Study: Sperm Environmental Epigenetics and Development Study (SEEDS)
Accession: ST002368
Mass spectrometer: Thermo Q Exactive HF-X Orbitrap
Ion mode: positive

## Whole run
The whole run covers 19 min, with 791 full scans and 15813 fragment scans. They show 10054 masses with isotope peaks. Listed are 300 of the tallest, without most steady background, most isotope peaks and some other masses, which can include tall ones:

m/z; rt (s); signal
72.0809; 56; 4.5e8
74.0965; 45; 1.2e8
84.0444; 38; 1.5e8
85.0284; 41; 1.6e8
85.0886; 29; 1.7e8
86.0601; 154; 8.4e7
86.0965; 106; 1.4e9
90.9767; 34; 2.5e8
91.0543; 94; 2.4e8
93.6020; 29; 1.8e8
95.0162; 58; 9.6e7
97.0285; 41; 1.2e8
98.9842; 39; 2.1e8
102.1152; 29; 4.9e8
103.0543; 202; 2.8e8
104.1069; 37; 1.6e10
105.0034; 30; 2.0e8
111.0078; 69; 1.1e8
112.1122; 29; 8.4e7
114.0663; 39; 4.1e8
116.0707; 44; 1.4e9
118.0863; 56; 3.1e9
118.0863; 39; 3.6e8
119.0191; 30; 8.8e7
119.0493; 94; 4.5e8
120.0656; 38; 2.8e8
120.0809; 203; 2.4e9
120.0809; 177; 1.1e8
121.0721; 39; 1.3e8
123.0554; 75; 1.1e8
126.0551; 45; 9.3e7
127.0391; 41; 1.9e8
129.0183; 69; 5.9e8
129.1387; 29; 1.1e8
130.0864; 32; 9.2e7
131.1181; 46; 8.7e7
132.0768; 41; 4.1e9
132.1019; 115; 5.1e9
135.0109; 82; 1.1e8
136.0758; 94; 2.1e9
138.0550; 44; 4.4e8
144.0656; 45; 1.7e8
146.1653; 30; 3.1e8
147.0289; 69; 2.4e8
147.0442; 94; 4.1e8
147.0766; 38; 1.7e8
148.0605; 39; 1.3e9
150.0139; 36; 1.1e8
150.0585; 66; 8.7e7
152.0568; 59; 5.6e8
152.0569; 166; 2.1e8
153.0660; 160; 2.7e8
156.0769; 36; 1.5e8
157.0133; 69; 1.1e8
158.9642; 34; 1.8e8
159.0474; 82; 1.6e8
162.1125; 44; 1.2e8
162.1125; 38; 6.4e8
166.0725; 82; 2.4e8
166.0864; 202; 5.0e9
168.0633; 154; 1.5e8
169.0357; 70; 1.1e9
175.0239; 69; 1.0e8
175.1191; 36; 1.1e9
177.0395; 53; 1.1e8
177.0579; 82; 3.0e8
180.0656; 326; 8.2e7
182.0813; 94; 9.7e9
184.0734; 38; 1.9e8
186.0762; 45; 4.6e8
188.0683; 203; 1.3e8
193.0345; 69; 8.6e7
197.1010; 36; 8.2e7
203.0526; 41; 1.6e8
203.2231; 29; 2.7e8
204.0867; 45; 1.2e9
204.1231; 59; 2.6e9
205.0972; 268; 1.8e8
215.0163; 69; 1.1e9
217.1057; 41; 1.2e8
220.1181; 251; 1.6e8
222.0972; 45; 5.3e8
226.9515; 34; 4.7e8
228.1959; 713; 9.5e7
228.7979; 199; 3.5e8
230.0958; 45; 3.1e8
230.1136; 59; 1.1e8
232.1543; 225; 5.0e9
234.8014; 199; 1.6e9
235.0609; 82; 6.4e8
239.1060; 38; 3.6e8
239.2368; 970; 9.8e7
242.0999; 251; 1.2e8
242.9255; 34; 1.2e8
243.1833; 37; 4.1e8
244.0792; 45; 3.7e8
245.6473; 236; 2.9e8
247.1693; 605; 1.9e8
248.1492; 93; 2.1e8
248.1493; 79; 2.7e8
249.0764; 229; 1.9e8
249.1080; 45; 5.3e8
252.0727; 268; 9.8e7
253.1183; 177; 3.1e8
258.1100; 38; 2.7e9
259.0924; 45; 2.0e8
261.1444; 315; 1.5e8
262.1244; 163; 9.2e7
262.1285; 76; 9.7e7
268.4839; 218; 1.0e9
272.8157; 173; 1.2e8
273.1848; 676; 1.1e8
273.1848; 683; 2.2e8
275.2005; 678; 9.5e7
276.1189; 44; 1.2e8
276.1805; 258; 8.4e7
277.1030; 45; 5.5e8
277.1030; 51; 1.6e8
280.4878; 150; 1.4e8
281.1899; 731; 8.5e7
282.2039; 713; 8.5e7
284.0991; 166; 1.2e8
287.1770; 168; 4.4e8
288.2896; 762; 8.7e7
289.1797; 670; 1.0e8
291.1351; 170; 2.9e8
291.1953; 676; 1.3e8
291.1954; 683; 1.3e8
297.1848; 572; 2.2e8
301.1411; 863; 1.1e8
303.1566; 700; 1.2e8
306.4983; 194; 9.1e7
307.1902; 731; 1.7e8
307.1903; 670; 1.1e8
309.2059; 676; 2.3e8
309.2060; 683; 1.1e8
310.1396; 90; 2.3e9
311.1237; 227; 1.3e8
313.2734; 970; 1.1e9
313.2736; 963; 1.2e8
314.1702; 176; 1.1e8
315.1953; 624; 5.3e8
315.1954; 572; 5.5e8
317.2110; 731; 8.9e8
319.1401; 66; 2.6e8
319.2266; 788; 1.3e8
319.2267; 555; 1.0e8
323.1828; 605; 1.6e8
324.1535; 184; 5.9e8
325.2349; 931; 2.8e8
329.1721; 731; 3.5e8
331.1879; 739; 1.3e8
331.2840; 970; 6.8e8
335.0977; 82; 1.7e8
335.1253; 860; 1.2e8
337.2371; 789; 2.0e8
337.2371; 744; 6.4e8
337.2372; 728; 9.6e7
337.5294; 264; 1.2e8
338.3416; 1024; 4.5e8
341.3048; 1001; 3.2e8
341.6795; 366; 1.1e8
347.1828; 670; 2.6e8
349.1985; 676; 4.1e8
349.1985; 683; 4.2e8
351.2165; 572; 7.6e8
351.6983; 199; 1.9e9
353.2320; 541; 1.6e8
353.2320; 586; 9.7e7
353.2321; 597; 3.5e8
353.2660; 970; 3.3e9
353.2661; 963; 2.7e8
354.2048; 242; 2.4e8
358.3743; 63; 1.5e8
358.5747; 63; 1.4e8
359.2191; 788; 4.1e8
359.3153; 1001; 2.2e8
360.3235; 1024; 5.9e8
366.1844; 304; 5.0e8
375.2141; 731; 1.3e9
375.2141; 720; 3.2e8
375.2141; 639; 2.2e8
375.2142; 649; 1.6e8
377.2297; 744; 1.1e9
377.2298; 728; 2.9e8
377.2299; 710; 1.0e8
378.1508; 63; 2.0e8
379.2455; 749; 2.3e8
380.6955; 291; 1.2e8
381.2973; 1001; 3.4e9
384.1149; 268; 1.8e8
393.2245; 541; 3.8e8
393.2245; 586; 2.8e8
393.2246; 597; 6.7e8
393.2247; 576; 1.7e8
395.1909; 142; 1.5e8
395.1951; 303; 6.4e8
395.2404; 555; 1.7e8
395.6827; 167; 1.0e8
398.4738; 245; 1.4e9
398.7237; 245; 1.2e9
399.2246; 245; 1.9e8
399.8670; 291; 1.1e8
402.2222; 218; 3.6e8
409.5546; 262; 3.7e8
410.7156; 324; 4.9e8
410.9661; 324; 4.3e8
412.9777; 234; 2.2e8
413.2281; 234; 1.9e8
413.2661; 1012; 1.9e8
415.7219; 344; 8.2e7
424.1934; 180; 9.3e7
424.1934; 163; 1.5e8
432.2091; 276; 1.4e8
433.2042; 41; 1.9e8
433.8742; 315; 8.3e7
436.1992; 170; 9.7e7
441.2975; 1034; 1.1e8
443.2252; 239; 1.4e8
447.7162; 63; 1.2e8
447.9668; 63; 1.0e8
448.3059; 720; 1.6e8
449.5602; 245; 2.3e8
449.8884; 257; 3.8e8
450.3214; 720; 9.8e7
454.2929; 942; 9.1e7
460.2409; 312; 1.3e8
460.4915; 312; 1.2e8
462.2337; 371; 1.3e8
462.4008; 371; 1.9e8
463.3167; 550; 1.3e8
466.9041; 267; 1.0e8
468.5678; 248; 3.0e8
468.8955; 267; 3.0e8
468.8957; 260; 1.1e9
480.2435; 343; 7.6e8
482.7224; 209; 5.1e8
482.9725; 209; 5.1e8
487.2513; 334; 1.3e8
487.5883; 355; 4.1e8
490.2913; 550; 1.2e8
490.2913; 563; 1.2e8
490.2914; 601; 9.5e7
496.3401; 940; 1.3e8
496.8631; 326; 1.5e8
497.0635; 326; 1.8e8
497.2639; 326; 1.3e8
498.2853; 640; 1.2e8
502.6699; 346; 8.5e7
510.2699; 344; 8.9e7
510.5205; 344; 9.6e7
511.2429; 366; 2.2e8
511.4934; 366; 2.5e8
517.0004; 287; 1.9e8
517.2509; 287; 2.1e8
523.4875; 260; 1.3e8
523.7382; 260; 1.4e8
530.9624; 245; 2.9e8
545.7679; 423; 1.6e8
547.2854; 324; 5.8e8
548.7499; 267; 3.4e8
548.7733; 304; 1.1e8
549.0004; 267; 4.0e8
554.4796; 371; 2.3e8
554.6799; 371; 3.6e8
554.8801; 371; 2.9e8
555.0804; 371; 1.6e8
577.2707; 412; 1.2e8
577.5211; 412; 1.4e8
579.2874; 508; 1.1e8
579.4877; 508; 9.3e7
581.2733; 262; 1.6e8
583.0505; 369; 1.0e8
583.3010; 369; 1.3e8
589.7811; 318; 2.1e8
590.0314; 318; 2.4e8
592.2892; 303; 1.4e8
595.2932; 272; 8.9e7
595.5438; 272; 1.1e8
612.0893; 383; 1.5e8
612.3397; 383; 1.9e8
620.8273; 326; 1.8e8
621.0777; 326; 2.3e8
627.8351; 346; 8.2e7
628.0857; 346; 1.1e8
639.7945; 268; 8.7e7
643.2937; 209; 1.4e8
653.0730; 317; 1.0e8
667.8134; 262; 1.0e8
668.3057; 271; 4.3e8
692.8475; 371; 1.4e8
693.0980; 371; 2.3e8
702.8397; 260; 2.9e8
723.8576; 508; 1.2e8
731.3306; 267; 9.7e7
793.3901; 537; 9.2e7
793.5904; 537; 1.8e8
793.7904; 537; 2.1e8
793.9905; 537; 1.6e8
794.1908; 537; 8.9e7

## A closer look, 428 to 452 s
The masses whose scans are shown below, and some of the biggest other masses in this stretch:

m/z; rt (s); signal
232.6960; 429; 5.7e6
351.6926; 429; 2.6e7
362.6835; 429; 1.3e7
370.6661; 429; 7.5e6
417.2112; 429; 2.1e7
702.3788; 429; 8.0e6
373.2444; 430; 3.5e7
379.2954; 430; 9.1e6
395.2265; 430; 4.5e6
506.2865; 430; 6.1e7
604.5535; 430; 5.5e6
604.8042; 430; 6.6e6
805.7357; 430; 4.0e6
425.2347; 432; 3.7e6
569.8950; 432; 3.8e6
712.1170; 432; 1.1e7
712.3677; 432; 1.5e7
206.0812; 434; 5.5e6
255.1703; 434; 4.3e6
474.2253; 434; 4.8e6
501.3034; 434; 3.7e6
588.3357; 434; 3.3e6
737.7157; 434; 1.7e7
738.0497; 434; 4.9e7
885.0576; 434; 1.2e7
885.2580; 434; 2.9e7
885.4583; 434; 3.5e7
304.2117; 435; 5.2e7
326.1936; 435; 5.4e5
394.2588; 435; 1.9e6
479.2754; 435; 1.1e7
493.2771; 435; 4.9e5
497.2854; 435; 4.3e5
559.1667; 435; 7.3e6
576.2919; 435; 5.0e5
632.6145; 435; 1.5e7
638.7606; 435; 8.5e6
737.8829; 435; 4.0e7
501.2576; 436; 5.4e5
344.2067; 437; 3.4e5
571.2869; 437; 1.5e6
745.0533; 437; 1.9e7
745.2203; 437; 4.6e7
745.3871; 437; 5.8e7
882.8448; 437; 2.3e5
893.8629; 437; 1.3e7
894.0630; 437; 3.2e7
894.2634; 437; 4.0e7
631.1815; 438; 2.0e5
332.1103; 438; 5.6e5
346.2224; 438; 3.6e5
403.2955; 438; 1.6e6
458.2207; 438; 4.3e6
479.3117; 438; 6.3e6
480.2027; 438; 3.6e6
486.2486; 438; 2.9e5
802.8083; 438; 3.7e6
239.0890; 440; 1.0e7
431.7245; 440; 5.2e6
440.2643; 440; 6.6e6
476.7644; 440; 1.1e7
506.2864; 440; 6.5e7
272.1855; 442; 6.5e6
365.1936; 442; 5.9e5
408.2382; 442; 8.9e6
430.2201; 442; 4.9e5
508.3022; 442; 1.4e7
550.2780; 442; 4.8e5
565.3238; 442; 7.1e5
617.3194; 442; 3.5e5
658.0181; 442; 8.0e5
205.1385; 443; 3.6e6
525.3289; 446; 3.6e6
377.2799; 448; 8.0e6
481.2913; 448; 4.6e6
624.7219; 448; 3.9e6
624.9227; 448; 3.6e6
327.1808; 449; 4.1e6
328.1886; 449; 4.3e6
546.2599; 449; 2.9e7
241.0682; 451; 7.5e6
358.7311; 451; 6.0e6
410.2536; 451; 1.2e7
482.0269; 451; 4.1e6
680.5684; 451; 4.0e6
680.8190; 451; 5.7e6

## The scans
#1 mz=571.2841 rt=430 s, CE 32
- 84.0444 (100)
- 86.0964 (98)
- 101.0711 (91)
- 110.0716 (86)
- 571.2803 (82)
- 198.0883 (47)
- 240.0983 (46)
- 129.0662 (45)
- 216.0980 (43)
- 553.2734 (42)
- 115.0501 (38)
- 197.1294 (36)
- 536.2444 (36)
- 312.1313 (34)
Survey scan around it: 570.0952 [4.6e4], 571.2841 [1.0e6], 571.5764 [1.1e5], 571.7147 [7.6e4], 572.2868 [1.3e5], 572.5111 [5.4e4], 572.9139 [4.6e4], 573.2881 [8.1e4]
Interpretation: Neutral losses: H2O to 553.2734. Low-mass fragments fit 129.0662 C5H9N2O2+, 115.0501 C4H7N2O2+, 110.0716 C5H8N3+, 101.0711 C4H9N2O+, 86.0964 C5H12N+, 84.0444 C4H6NO+. No formula scored well. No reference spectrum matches.

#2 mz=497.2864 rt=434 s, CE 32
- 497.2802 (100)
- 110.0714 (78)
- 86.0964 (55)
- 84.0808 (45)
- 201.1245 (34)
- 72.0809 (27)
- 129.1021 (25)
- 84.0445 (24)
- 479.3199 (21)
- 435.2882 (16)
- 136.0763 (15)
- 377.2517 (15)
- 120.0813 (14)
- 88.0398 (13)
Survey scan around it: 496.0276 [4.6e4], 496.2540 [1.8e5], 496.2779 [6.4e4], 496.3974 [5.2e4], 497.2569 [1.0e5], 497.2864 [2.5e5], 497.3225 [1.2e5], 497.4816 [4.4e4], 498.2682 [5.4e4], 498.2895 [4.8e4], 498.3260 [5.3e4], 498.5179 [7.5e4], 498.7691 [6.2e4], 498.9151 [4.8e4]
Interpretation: Low-mass fragments fit 136.0763 C8H10NO+, 129.1021 C6H13N2O+, 120.0813 C8H10N+, 110.0714 C5H8N3+, 88.0398 C3H6NO2+, 86.0964 C5H12N+, 84.0808 C5H10N+, 84.0445 C4H6NO+, 72.0809 C4H10N+. No formula scored well. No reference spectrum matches. The spectrum may be mixed.

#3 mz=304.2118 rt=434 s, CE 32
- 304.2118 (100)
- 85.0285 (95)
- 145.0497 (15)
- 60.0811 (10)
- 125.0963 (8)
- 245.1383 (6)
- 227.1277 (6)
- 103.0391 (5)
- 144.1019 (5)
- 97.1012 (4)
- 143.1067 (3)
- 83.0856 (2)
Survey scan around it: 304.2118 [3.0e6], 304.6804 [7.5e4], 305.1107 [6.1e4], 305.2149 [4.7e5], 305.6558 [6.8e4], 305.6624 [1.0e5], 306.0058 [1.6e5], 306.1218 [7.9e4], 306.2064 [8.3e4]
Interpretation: [M+H]+ of CAR 8:0;O, C15H29NO5 (rule-based lipid annotation).
Assigned peaks:
- 304.2118 C15H30NO5+ (precursor)
- 245.1383 C12H21O5+
- 227.1277 C12H19O4+
- 145.0497 C6H9O4+
- 144.1019 C7H14NO2+
- 125.0963 C8H13O+
- 103.0391 C4H7O3+
- 97.1012 C7H13+
- 85.0285 C4H5O2+
- 60.0811 C3H10N+

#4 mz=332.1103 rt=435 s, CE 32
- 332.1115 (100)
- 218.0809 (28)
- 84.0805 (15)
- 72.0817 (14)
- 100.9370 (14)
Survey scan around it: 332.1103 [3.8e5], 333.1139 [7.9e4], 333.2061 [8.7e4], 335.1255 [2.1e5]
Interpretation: Ion C15H19NNaO6+, likely [M+Na]+ of C15H19NO6; structure open. Confidence 0.93. Class: Carboxylic acids and derivatives. Another ion of the same compound would help confirm this.
Assigned peaks:
- 332.1115 C15H19NNaO6+ (precursor)
- 218.0809 C12H12NO3+
- 84.0805 C5H10N+
- 72.0817 C4H10N+

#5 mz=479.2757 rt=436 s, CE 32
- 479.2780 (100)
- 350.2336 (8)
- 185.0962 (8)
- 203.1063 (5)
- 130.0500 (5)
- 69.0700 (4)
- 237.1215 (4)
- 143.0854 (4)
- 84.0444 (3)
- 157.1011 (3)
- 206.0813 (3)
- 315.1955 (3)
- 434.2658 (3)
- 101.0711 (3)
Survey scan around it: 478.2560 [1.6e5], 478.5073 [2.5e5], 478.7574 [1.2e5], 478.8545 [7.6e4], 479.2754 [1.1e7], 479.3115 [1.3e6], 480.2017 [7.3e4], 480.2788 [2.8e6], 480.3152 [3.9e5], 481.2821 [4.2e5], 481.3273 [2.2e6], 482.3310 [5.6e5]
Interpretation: Best ion formula, uncertain: C25H39N2O7+. Confidence 0.81.
Assigned peaks:
- 479.2780 C25H39N2O7+ (precursor)
- 350.2336 C20H32NO4+
- 315.1955 C20H27O3+
- 206.0813 C11H12NO3+
- 203.1063 C13H15O2+
- 185.0962 C13H13O+
- 157.1011 C12H13+
- 143.0854 C11H11+
- 130.0500 C5H8NO3+
- 101.0711 C4H9N2O+
- 84.0444 C4H6NO+
- 69.0700 C5H9+

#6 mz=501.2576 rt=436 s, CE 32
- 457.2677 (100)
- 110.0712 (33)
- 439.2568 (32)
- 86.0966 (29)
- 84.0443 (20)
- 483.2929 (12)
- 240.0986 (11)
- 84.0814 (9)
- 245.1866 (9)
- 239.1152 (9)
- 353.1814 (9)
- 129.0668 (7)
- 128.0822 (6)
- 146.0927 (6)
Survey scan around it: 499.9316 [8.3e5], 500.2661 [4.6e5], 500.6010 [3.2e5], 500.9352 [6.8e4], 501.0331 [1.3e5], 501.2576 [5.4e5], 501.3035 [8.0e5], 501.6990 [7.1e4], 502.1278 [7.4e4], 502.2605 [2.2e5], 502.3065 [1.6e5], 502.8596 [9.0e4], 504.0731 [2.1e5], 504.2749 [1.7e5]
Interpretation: Best ion formula, uncertain: C25H38N2NaO7+. Another ion of the same compound would help confirm this. Confidence 0.79. The spectrum may be mixed.
Assigned peaks:
- 457.2677 C24H38N2NaO5+
- 439.2568 C24H36N2NaO4+
- 245.1866 C12H25N2O3+
- 240.0986 C12H16O5+•
- 239.1152 C13H16N2NaO+
- 86.0966 C5H12N+
- 84.0814 C5H10N+
- 84.0443 C4H6NO+

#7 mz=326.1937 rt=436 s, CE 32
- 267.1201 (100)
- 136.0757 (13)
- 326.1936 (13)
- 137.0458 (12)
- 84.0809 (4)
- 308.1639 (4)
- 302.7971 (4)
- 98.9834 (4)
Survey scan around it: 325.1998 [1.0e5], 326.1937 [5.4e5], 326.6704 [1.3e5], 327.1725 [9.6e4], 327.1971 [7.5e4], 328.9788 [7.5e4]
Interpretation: Comes out with scan 3, and the two masses fit one molecule, C15H29NO5, as [M+H]+ there and [M+Na]+ here. That would make the ion C15H29NNaO5+.
Assigned peaks:
- 326.1936 C15H29NNaO5+ (precursor)
- 267.1201 C12H20NaO5+
- 136.0757 C8H10NO+
- 84.0809 C5H10N+

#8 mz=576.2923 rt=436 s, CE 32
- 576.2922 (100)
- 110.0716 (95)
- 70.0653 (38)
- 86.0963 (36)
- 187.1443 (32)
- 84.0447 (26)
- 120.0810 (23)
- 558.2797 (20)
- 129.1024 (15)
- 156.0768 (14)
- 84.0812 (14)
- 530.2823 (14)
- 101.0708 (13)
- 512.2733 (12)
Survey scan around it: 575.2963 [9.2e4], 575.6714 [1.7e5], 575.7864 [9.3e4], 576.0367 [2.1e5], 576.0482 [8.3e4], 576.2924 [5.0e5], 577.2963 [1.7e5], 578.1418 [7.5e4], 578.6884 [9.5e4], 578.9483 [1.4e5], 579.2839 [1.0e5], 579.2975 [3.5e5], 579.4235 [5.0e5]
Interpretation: Tentative formulas, best first: C29H42N3O9+ 0.64. Top candidate: [M+H]+ of C29H41N3O9. Under C29H42N3O9+: peaks explained: 558.2797 C29H40N3O8+, 187.1443 C9H19N2O2+, 156.0768 C6H10N3O2+, 129.1024 C6H13N2O+, 120.0810 C8H10N+, 110.0716 C5H8N3+, 101.0708 C4H9N2O+, 86.0963 C5H12N+, 84.0812 C5H10N+, 84.0447 C4H6NO+, 70.0653 C4H8N+. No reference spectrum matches. The spectrum may be mixed.

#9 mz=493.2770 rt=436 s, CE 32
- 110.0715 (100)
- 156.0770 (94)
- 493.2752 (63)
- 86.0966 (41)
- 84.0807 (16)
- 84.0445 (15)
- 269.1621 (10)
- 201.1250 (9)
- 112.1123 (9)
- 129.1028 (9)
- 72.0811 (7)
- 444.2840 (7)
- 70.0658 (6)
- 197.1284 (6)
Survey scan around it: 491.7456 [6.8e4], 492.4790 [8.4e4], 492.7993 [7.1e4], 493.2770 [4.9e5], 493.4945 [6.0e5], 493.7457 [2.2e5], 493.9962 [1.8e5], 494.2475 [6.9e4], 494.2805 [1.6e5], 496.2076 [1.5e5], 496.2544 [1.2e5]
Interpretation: Best ion formula, uncertain: C23H37N6O6+. Confidence 0.54. The spectrum may be mixed.
Assigned peaks:
- 493.2752 C23H37N6O6+ (precursor)
- 197.1284 C10H17N2O2+
- 156.0770 C6H10N3O2+
- 129.1028 C6H13N2O+
- 112.1123 C7H14N+
- 110.0715 C5H8N3+
- 86.0966 C5H12N+
- 84.0807 C5H10N+
- 84.0445 C4H6NO+
- 72.0811 C4H10N+
- 70.0658 C4H8N+

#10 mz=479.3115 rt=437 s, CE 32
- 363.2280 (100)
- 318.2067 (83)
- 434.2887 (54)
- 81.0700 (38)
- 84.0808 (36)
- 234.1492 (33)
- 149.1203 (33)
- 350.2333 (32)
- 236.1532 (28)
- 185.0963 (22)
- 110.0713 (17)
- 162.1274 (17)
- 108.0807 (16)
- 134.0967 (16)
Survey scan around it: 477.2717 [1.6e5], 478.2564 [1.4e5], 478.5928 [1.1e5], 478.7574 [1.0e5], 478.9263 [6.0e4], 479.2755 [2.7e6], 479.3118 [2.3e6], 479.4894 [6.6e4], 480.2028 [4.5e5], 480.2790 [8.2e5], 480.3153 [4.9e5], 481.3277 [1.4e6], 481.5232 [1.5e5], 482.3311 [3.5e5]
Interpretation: Low-mass fragments fit 162.1274 C11H16N+, 134.0967 C9H12N+, 110.0713 C5H8N3+, 108.0807 C7H10N+, 84.0808 C5H10N+, 81.0700 C6H9+. No formula scored well. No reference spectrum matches. The spectrum may be mixed.

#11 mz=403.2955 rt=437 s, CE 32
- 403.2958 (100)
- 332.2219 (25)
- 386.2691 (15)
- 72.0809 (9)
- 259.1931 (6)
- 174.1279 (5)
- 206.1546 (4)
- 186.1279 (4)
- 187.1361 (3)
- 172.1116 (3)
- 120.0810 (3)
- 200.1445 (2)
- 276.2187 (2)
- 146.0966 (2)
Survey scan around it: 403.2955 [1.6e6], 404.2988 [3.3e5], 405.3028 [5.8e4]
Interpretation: Ion formula C24H39N2O3+; adduct and structure open. Confidence 0.91.
Assigned peaks:
- 403.2958 C24H39N2O3+ (precursor)
- 386.2691 C24H36NO3+
- 332.2219 C20H30NO3+
- 259.1931 C17H25NO+•
- 206.1546 C13H20NO+
- 200.1445 C14H18N+
- 187.1361 C13H17N+•
- 186.1279 C13H16N+
- 174.1279 C12H16N+
- 172.1116 C12H14N+
- 146.0966 C10H12N+
- 120.0810 C8H10N+
- 72.0809 C4H10N+

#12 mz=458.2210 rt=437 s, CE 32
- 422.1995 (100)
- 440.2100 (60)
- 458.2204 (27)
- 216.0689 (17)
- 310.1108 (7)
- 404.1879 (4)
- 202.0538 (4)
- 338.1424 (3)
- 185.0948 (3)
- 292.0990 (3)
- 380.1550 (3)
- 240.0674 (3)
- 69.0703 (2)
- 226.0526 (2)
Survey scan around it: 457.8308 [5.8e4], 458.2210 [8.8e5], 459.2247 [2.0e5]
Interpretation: Best ion formula, uncertain: C22H36NO7S+. Confidence 0.51.
Assigned peaks:
- 458.2204 C22H36NO7S+ (precursor)
- 440.2100 C22H34NO6S+
- 422.1995 C22H32NO5S+
- 310.1108 C15H20NO4S+
- 216.0689 C9H14NO3S+

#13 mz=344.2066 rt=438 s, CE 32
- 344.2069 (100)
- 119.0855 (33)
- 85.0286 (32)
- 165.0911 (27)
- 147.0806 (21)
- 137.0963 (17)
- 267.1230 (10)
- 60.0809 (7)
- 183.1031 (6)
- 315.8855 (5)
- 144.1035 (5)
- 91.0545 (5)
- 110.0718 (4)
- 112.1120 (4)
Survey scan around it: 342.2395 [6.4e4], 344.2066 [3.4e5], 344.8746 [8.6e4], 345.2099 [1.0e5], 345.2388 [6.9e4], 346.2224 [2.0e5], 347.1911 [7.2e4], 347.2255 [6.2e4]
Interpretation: Fragments are those of a acylcarnitine. Mass fits CAR 10:2;O2, C17H29NO6, as [M+H]+. The places of the oxygens and of any double bond are not determined.
Assigned peaks:
- 344.2069 C17H30NO6+ (precursor)
- 267.1230 C14H19O5+
- 165.0911 C10H13O2+
- 147.0806 C10H11O+
- 137.0963 C9H13O+
- 119.0855 C9H11+
- 112.1120 C7H14N+
- 91.0545 C7H7+
- 85.0286 C4H5O2+
- 60.0809 C3H10N+

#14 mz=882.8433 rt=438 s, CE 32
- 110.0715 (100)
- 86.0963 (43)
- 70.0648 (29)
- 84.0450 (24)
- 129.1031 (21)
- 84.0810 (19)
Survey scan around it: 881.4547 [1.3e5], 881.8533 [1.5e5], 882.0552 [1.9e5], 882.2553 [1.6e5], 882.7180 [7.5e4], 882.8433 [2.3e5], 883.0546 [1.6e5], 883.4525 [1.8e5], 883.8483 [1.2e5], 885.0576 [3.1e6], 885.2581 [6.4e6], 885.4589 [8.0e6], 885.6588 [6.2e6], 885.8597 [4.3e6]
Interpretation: Low-mass fragments fit 110.0715 C5H8N3+, 86.0963 C5H12N+, 84.0810 C5H10N+, 84.0450 C4H6NO+, 70.0648 C4H8N+. No formula scored well. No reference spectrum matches. The spectrum may be mixed.

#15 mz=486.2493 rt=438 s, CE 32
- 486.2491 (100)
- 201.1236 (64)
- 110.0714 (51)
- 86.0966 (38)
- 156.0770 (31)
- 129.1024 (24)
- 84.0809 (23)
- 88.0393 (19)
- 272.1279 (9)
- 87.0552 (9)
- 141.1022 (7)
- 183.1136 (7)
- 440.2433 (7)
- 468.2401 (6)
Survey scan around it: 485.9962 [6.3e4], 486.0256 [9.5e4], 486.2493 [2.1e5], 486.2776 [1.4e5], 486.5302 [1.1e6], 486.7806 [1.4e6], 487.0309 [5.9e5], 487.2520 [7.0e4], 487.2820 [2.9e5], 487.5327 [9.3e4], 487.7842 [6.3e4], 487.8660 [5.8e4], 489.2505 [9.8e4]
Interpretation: Low-mass fragments fit 156.0770 C6H10N3O2+, 141.1022 C7H13N2O+, 129.1024 C6H13N2O+, 110.0714 C5H8N3+, 88.0393 C3H6NO2+, 87.0552 C3H7N2O+, 86.0966 C5H12N+, 84.0809 C5H10N+. No formula scored well. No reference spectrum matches. The spectrum may be mixed.

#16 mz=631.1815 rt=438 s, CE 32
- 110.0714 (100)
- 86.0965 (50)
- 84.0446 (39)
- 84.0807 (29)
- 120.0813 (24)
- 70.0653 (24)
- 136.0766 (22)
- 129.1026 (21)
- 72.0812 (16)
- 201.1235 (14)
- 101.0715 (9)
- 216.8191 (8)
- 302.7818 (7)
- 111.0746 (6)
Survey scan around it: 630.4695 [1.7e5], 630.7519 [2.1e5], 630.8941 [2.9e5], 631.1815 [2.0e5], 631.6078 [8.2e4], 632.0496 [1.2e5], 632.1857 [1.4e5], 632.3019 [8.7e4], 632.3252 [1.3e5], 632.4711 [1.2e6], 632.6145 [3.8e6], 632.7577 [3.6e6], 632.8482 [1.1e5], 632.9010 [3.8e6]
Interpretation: Low-mass fragments fit 129.1026 C6H13N2O+, 120.0813 C8H10N+, 110.0714 C5H8N3+, 101.0715 C4H9N2O+, 86.0965 C5H12N+, 84.0807 C5H10N+, 84.0446 C4H6NO+, 72.0812 C4H10N+, 70.0653 C4H8N+. No formula scored well. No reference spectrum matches. The spectrum may be mixed.

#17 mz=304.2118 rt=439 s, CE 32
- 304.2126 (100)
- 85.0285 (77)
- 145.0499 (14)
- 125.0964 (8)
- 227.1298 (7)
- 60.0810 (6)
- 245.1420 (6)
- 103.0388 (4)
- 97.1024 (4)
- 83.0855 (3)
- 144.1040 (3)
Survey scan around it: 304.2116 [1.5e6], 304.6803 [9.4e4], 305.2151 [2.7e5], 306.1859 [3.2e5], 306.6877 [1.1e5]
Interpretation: [M+H]+ of CAR 8:0;O, C15H29NO5 (rule-based lipid annotation).
Assigned peaks:
- 304.2126 C15H30NO5+ (precursor)
- 145.0499 C6H9O4+
- 125.0964 C8H13O+
- 103.0388 C4H7O3+
- 85.0285 C4H5O2+
- 83.0855 C6H11+
- 60.0810 C3H10N+

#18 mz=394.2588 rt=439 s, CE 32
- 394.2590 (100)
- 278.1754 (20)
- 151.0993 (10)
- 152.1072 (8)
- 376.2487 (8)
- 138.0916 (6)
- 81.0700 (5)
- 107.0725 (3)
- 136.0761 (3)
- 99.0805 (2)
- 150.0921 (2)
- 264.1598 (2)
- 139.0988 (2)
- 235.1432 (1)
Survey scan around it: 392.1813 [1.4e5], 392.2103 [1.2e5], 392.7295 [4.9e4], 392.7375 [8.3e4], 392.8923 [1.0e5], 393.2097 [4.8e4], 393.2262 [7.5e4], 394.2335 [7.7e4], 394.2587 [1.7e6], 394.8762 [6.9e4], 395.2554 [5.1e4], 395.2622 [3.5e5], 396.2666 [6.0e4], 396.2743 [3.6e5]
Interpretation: Ion formula C22H36NO5+; adduct and structure open. Confidence 0.99.
Assigned peaks:
- 394.2590 C22H36NO5+ (precursor)
- 376.2487 C22H34NO4+
- 278.1754 C16H24NO3+
- 264.1598 C15H22NO3+
- 152.1072 C9H14NO+
- 151.0993 C9H13NO+•
- 150.0921 C9H12NO+
- 138.0916 C8H12NO+
- 136.0761 C8H10NO+
- 107.0725 C7H9N+•
- 99.0805 C6H11O+
- 81.0700 C6H9+

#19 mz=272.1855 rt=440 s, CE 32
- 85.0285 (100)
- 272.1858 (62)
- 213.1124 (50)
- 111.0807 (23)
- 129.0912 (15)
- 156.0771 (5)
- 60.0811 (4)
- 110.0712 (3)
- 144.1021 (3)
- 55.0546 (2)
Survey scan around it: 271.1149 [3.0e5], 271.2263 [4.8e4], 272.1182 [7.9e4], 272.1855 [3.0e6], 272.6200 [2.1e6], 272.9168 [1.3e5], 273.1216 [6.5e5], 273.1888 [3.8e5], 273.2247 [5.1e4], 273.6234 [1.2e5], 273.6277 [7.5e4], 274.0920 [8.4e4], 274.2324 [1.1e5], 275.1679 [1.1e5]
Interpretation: [M+H]+ of CAR 7:1, C14H25NO4 (rule-based lipid annotation).
Assigned peaks:
- 272.1858 C14H26NO4+ (precursor)
- 213.1124 C11H17O4+
- 129.0912 C7H13O2+
- 111.0807 C7H11O+
- 85.0285 C4H5O2+

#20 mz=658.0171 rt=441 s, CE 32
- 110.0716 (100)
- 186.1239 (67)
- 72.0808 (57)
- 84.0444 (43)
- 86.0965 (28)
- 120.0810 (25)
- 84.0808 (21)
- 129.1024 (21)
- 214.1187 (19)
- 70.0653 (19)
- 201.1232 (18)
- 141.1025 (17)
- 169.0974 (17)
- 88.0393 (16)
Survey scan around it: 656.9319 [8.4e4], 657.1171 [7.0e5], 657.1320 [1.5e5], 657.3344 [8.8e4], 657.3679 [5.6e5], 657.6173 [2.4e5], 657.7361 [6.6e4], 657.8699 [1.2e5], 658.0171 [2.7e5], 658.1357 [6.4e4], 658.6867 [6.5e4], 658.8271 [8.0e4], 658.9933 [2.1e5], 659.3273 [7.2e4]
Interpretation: Low-mass fragments fit 169.0974 C8H13N2O2+, 141.1025 C7H13N2O+, 129.1024 C6H13N2O+, 120.0810 C8H10N+, 110.0716 C5H8N3+, 88.0393 C3H6NO2+, 86.0965 C5H12N+, 84.0808 C5H10N+, 84.0444 C4H6NO+, 72.0808 C4H10N+, 70.0653 C4H8N+. No formula scored well. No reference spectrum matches. The spectrum may be mixed.

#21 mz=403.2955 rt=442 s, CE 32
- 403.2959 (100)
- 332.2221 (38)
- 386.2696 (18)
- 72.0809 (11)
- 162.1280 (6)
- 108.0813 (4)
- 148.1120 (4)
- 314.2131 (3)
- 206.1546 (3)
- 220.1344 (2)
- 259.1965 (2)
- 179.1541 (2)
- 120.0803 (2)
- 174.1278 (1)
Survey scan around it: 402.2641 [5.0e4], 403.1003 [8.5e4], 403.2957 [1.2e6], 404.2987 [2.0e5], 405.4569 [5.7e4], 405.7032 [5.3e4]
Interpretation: Ion formula C24H39N2O3+; adduct and structure open. Confidence 0.95.
Assigned peaks:
- 403.2959 C24H39N2O3+ (precursor)
- 386.2696 C24H36NO3+
- 332.2221 C20H30NO3+
- 220.1344 C13H18NO2+
- 206.1546 C13H20NO+
- 179.1541 C11H19N2+
- 162.1280 C11H16N+
- 148.1120 C10H14N+
- 120.0803 C8H10N+
- 108.0813 C7H10N+
- 72.0809 C4H10N+

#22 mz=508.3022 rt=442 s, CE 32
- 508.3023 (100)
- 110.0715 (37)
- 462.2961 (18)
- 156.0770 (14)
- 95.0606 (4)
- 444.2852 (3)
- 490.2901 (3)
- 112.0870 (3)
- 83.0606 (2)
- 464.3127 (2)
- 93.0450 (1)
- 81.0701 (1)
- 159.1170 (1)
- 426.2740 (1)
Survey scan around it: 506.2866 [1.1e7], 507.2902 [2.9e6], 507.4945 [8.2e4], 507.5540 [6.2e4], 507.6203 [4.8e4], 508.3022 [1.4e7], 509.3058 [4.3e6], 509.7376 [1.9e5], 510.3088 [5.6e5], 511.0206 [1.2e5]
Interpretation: Best ion formula, uncertain: C26H42N3O7+. Confidence 0.75.
Assigned peaks:
- 508.3023 C26H42N3O7+ (precursor)
- 490.2901 C26H40N3O6+
- 464.3127 C25H42N3O5+
- 462.2961 C25H40N3O5+
- 444.2852 C25H38N3O4+
- 156.0770 C6H10N3O2+
- 112.0870 C5H10N3+
- 110.0715 C5H8N3+
- 95.0606 C5H7N2+
- 83.0606 C4H7N2+

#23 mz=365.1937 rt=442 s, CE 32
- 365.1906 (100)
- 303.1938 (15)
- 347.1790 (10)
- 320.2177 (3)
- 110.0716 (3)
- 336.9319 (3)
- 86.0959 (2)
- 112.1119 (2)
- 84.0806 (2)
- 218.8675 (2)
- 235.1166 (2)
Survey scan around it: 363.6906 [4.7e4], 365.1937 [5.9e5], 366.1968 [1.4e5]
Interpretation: Low-mass fragments fit 112.1119 C7H14N+, 110.0716 C5H8N3+, 84.0806 C5H10N+. No formula scored well. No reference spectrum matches.

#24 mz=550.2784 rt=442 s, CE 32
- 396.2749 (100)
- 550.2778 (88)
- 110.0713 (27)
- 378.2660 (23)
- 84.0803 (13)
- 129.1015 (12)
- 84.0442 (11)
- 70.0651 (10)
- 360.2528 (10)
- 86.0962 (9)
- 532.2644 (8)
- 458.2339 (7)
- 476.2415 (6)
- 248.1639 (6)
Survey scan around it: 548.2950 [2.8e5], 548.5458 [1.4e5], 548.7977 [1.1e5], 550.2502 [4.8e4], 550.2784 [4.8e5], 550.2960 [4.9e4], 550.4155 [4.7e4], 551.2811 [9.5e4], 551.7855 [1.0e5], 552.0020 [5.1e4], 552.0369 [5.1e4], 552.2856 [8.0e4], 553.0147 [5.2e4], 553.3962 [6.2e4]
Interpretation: Low-mass fragments fit 110.0713 C5H8N3+, 86.0962 C5H12N+, 84.0803 C5H10N+, 84.0442 C4H6NO+, 70.0651 C4H8N+. No formula scored well. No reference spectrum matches.

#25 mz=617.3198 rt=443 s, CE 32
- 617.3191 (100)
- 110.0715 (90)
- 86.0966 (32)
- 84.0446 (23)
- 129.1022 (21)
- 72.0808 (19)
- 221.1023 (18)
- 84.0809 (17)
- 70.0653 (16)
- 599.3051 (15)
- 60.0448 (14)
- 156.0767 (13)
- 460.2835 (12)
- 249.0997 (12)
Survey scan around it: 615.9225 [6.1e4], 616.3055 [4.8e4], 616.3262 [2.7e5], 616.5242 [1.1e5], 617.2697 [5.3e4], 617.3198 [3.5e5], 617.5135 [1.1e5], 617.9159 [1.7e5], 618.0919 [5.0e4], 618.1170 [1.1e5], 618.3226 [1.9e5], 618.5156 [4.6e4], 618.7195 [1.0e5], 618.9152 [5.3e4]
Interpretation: Low-mass fragments fit 156.0767 C6H10N3O2+, 129.1022 C6H13N2O+, 110.0715 C5H8N3+, 86.0966 C5H12N+, 84.0809 C5H10N+, 84.0446 C4H6NO+, 72.0808 C4H10N+, 70.0653 C4H8N+, 60.0448 C2H6NO+. No formula scored well. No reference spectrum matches. The spectrum may be mixed.

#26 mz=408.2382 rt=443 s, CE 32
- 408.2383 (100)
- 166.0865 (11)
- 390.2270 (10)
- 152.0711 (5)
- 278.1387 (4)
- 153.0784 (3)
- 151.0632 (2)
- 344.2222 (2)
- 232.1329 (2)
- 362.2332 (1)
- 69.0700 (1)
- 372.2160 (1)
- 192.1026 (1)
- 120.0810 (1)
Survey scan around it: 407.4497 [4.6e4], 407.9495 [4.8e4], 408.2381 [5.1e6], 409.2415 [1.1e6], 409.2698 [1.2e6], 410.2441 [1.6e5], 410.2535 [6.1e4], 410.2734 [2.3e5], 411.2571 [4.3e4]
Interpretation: Ion C22H34NO6+, likely [M+H]+ of C22H33NO6; structure open. Confidence 0.87.
Assigned peaks:
- 408.2383 C22H34NO6+ (precursor)
- 390.2270 C22H32NO5+
- 372.2160 C22H30NO4+
- 362.2332 C21H32NO4+
- 344.2222 C21H30NO3+
- 278.1387 C15H20NO4+
- 232.1329 C14H18NO2+
- 192.1026 C11H14NO2+
- 166.0865 C9H12NO2+
- 153.0784 C8H11NO2+•
- 152.0711 C8H10NO2+
- 151.0632 C8H9NO2+•
- 120.0810 C8H10N+
- 69.0700 C5H9+

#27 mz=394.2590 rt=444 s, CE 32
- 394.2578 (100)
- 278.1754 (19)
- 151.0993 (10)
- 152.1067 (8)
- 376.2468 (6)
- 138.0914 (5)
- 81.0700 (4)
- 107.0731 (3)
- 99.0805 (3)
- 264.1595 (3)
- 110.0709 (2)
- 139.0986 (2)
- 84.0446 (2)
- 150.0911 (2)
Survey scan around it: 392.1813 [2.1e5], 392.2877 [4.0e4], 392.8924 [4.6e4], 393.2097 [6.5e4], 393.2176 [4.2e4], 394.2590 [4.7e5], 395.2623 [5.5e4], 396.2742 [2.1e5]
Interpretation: Ion formula C22H36NO5+; adduct and structure open. Confidence 0.99.
Assigned peaks:
- 394.2578 C22H36NO5+ (precursor)
- 278.1754 C16H24NO3+
- 264.1595 C15H22NO3+
- 152.1067 C9H14NO+
- 151.0993 C9H13NO+•
- 150.0911 C9H12NO+
- 138.0914 C8H12NO+
- 107.0731 C7H9N+•
- 99.0805 C6H11O+
- 84.0446 C4H6NO+
- 81.0700 C6H9+

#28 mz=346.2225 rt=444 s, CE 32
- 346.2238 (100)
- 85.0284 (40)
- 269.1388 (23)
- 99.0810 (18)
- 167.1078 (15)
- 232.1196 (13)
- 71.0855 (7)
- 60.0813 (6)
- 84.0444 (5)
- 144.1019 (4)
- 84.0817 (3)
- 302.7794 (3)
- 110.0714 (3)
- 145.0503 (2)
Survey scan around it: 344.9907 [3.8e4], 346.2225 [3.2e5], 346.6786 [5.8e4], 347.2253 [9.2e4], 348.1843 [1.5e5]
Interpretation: acylcarnitine; CAR 10:1;O2; C17H31NO6; [M+H]+.
Assigned peaks:
- 346.2238 C17H32NO6+ (precursor)
- 269.1388 C14H21O5+
- 167.1078 C10H15O2+
- 145.0503 C6H9O4+
- 144.1019 C7H14NO2+
- 99.0810 C6H11O+
- 85.0284 C4H5O2+
- 84.0817 C5H10N+
- 84.0444 C4H6NO+
- 71.0855 C5H11+
- 60.0813 C3H10N+

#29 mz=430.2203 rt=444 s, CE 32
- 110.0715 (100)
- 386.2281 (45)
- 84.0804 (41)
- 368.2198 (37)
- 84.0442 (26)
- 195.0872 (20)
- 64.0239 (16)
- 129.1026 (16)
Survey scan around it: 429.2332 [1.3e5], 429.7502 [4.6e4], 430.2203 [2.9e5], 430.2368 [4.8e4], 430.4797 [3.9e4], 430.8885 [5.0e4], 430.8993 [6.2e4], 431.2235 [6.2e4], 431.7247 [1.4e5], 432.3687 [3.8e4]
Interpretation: Comes out with scan 26, and together they fit one molecule, C22H33NO6, as [M+H]+ there and [M+Na]+ here. Going by this scan only: Low-mass fragments fit 129.1026 C6H13N2O+, 110.0715 C5H8N3+, 84.0804 C5H10N+, 84.0442 C4H6NO+. No formula scored well. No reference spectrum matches.

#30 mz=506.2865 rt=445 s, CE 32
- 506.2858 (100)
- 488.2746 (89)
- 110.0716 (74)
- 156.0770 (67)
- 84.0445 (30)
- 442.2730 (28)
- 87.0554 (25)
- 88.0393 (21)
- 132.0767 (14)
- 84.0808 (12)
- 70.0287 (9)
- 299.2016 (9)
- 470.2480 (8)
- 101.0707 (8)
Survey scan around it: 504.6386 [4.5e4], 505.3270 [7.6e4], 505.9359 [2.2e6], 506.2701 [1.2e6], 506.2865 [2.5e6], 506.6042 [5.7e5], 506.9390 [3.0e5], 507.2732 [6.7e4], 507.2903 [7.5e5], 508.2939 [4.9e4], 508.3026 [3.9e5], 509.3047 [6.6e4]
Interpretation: Ion C26H40N3O7+, likely [M+H]+ of C26H39N3O7; structure open. Confidence 0.74. The spectrum may be mixed.
Assigned peaks:
- 506.2858 C26H40N3O7+ (precursor)
- 488.2746 C26H38N3O6+
- 299.2016 C20H27O2+
- 156.0770 C6H10N3O2+
- 132.0767 C4H10N3O2+
- 110.0716 C5H8N3+
- 101.0707 C4H9N2O+
- 88.0393 C3H6NO2+
- 87.0554 C3H7N2O+
- 84.0808 C5H10N+
- 84.0445 C4H6NO+
- 70.0287 C3H4NO+

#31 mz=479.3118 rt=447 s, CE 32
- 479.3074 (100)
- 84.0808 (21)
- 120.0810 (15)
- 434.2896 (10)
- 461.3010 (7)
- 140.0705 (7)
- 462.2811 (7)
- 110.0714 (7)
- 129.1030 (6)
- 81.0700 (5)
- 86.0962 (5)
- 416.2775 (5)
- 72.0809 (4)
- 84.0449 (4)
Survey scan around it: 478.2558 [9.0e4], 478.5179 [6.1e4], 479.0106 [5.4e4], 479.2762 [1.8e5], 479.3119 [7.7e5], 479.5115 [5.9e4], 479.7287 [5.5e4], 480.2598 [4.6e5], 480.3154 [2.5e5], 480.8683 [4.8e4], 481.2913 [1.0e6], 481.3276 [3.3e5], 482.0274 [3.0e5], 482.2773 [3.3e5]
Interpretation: Neutral losses: H2O to 461.3010, CH3NO to 434.2896. Low-mass fragments fit 140.0705 C7H10NO2+, 120.0810 C8H10N+, 110.0714 C5H8N3+, 86.0962 C5H12N+, 84.0808 C5H10N+, 84.0449 C4H6NO+, 81.0700 C6H9+, 72.0809 C4H10N+. No formula scored well. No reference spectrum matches.

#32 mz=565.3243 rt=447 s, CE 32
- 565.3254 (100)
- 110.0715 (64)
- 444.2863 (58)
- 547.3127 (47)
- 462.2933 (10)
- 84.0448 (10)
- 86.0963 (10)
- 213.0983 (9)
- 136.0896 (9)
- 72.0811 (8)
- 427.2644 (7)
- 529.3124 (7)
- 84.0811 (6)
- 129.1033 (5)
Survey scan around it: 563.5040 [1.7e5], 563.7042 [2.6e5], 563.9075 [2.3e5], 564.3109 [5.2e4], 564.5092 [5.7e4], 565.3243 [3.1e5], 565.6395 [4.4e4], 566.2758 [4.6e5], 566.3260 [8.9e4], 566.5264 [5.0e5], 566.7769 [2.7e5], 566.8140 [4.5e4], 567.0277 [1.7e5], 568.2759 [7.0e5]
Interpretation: Best ion formula, uncertain: C28H45N4O8+. Confidence 0.63.
Assigned peaks:
- 565.3254 C28H45N4O8+ (precursor)
- 547.3127 C28H43N4O7+
- 444.2863 C25H38N3O4+
- 213.0983 C8H13N4O3+
- 129.1033 C6H13N2O+
- 110.0715 C5H8N3+
- 86.0963 C5H12N+
- 84.0811 C5H10N+
- 84.0448 C4H6NO+
- 72.0811 C4H10N+

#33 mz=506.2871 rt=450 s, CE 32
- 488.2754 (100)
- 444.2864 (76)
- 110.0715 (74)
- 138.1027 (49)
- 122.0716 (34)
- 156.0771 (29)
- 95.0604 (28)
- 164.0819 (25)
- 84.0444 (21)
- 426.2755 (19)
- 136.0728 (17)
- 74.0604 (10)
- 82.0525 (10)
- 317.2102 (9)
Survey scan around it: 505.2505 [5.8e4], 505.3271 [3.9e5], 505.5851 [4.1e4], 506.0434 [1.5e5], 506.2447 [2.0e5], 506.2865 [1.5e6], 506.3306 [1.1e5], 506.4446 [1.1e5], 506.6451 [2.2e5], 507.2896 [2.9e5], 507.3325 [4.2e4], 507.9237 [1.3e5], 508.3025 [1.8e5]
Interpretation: Ion C26H40N3O7+, likely [M+H]+ of C26H39N3O7; structure open. Confidence 0.77.
Assigned peaks:
- 488.2754 C26H38N3O6+
- 444.2864 C25H38N3O4+
- 426.2755 C25H36N3O3+
- 164.0819 C8H10N3O+
- 156.0771 C6H10N3O2+
- 138.1027 C7H12N3+
- 122.0716 C6H8N3+
- 110.0715 C5H8N3+
- 95.0604 C5H7N2+
- 84.0444 C4H6NO+
- 74.0604 C3H8NO+

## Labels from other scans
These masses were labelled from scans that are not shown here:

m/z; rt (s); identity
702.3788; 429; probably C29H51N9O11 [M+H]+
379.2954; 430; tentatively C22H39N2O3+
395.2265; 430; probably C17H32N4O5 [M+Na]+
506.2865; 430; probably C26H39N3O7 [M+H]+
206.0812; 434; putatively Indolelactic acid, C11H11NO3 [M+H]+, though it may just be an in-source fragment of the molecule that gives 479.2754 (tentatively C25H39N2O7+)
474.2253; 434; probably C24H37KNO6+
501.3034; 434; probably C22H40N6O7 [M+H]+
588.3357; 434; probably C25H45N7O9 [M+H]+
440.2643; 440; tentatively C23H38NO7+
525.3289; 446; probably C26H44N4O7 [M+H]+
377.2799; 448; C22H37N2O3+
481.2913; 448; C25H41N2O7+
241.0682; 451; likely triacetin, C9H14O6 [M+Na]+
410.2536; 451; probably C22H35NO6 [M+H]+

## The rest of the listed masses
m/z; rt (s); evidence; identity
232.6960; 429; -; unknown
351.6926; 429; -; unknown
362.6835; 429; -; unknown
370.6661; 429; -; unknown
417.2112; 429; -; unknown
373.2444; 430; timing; probably [M+H]+ of the molecule that gives 395.2265 (C17H32N4O5)
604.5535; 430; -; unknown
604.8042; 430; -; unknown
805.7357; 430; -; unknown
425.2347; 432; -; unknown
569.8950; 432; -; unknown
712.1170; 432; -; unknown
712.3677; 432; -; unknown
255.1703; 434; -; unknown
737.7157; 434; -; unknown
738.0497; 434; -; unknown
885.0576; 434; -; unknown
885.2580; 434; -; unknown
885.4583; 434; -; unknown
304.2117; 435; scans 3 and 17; CAR 8:0;O, C15H29NO5 [M+H]+
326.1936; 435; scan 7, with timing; probably [M+Na]+ of the molecule that gives 304.2117 (CAR 8:0;O)
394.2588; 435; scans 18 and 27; C22H36NO5+
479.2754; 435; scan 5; tentatively C25H39N2O7+
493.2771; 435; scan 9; tentatively C23H37N6O6+ (the spectrum may be mixed)
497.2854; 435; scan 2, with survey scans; probably an isotope peak of 496.7819
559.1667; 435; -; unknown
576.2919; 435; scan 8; unknown
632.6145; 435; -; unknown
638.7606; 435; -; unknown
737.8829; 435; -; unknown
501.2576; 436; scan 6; tentatively C25H38N2NaO7+ (the spectrum may be mixed)
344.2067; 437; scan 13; CAR 10:2;O2, C17H29NO6 [M+H]+
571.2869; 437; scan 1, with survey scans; probably an isotope peak of 570.6204
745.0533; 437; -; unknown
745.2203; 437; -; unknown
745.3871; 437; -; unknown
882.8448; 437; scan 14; unknown
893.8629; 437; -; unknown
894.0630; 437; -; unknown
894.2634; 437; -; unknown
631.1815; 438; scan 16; unknown
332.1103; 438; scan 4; probably C15H19NO6 [M+Na]+
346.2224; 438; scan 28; CAR 10:1;O2, C17H31NO6 [M+H]+
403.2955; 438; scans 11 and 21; C24H39N2O3+
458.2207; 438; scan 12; tentatively C22H36NO7S+
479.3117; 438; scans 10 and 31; unknown
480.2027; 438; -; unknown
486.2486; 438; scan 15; unknown
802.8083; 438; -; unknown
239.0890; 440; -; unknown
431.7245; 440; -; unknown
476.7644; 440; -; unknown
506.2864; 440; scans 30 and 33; probably C26H39N3O7 [M+H]+ (the spectrum may be mixed)
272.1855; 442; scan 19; CAR 7:1, C14H25NO4 [M+H]+
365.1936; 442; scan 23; unknown
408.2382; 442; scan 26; probably C22H33NO6 [M+H]+
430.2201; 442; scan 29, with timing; probably [M+Na]+ of the molecule that gives 408.2382 (C22H33NO6)
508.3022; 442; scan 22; tentatively C26H42N3O7+
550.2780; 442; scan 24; unknown
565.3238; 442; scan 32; tentatively C28H45N4O8+
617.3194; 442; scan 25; unknown
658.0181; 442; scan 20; unknown
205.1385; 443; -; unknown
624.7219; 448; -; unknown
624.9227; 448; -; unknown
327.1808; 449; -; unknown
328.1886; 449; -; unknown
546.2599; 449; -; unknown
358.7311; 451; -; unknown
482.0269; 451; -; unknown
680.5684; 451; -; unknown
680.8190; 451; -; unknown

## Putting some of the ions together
- At 430 s, 2 masses probably come from one molecule, C17H32N4O5: 395.2265 [M+Na]+ and 373.2444 [M+H]+.
- At 435 s, 2 masses probably come from one molecule, CAR 8:0;O (C15H29NO5): 304.2117 [M+H]+ and 326.1936 [M+Na]+.
- At 442 s, 2 masses probably come from one molecule, C22H33NO6: 408.2382 [M+H]+ and 430.2201 [M+Na]+.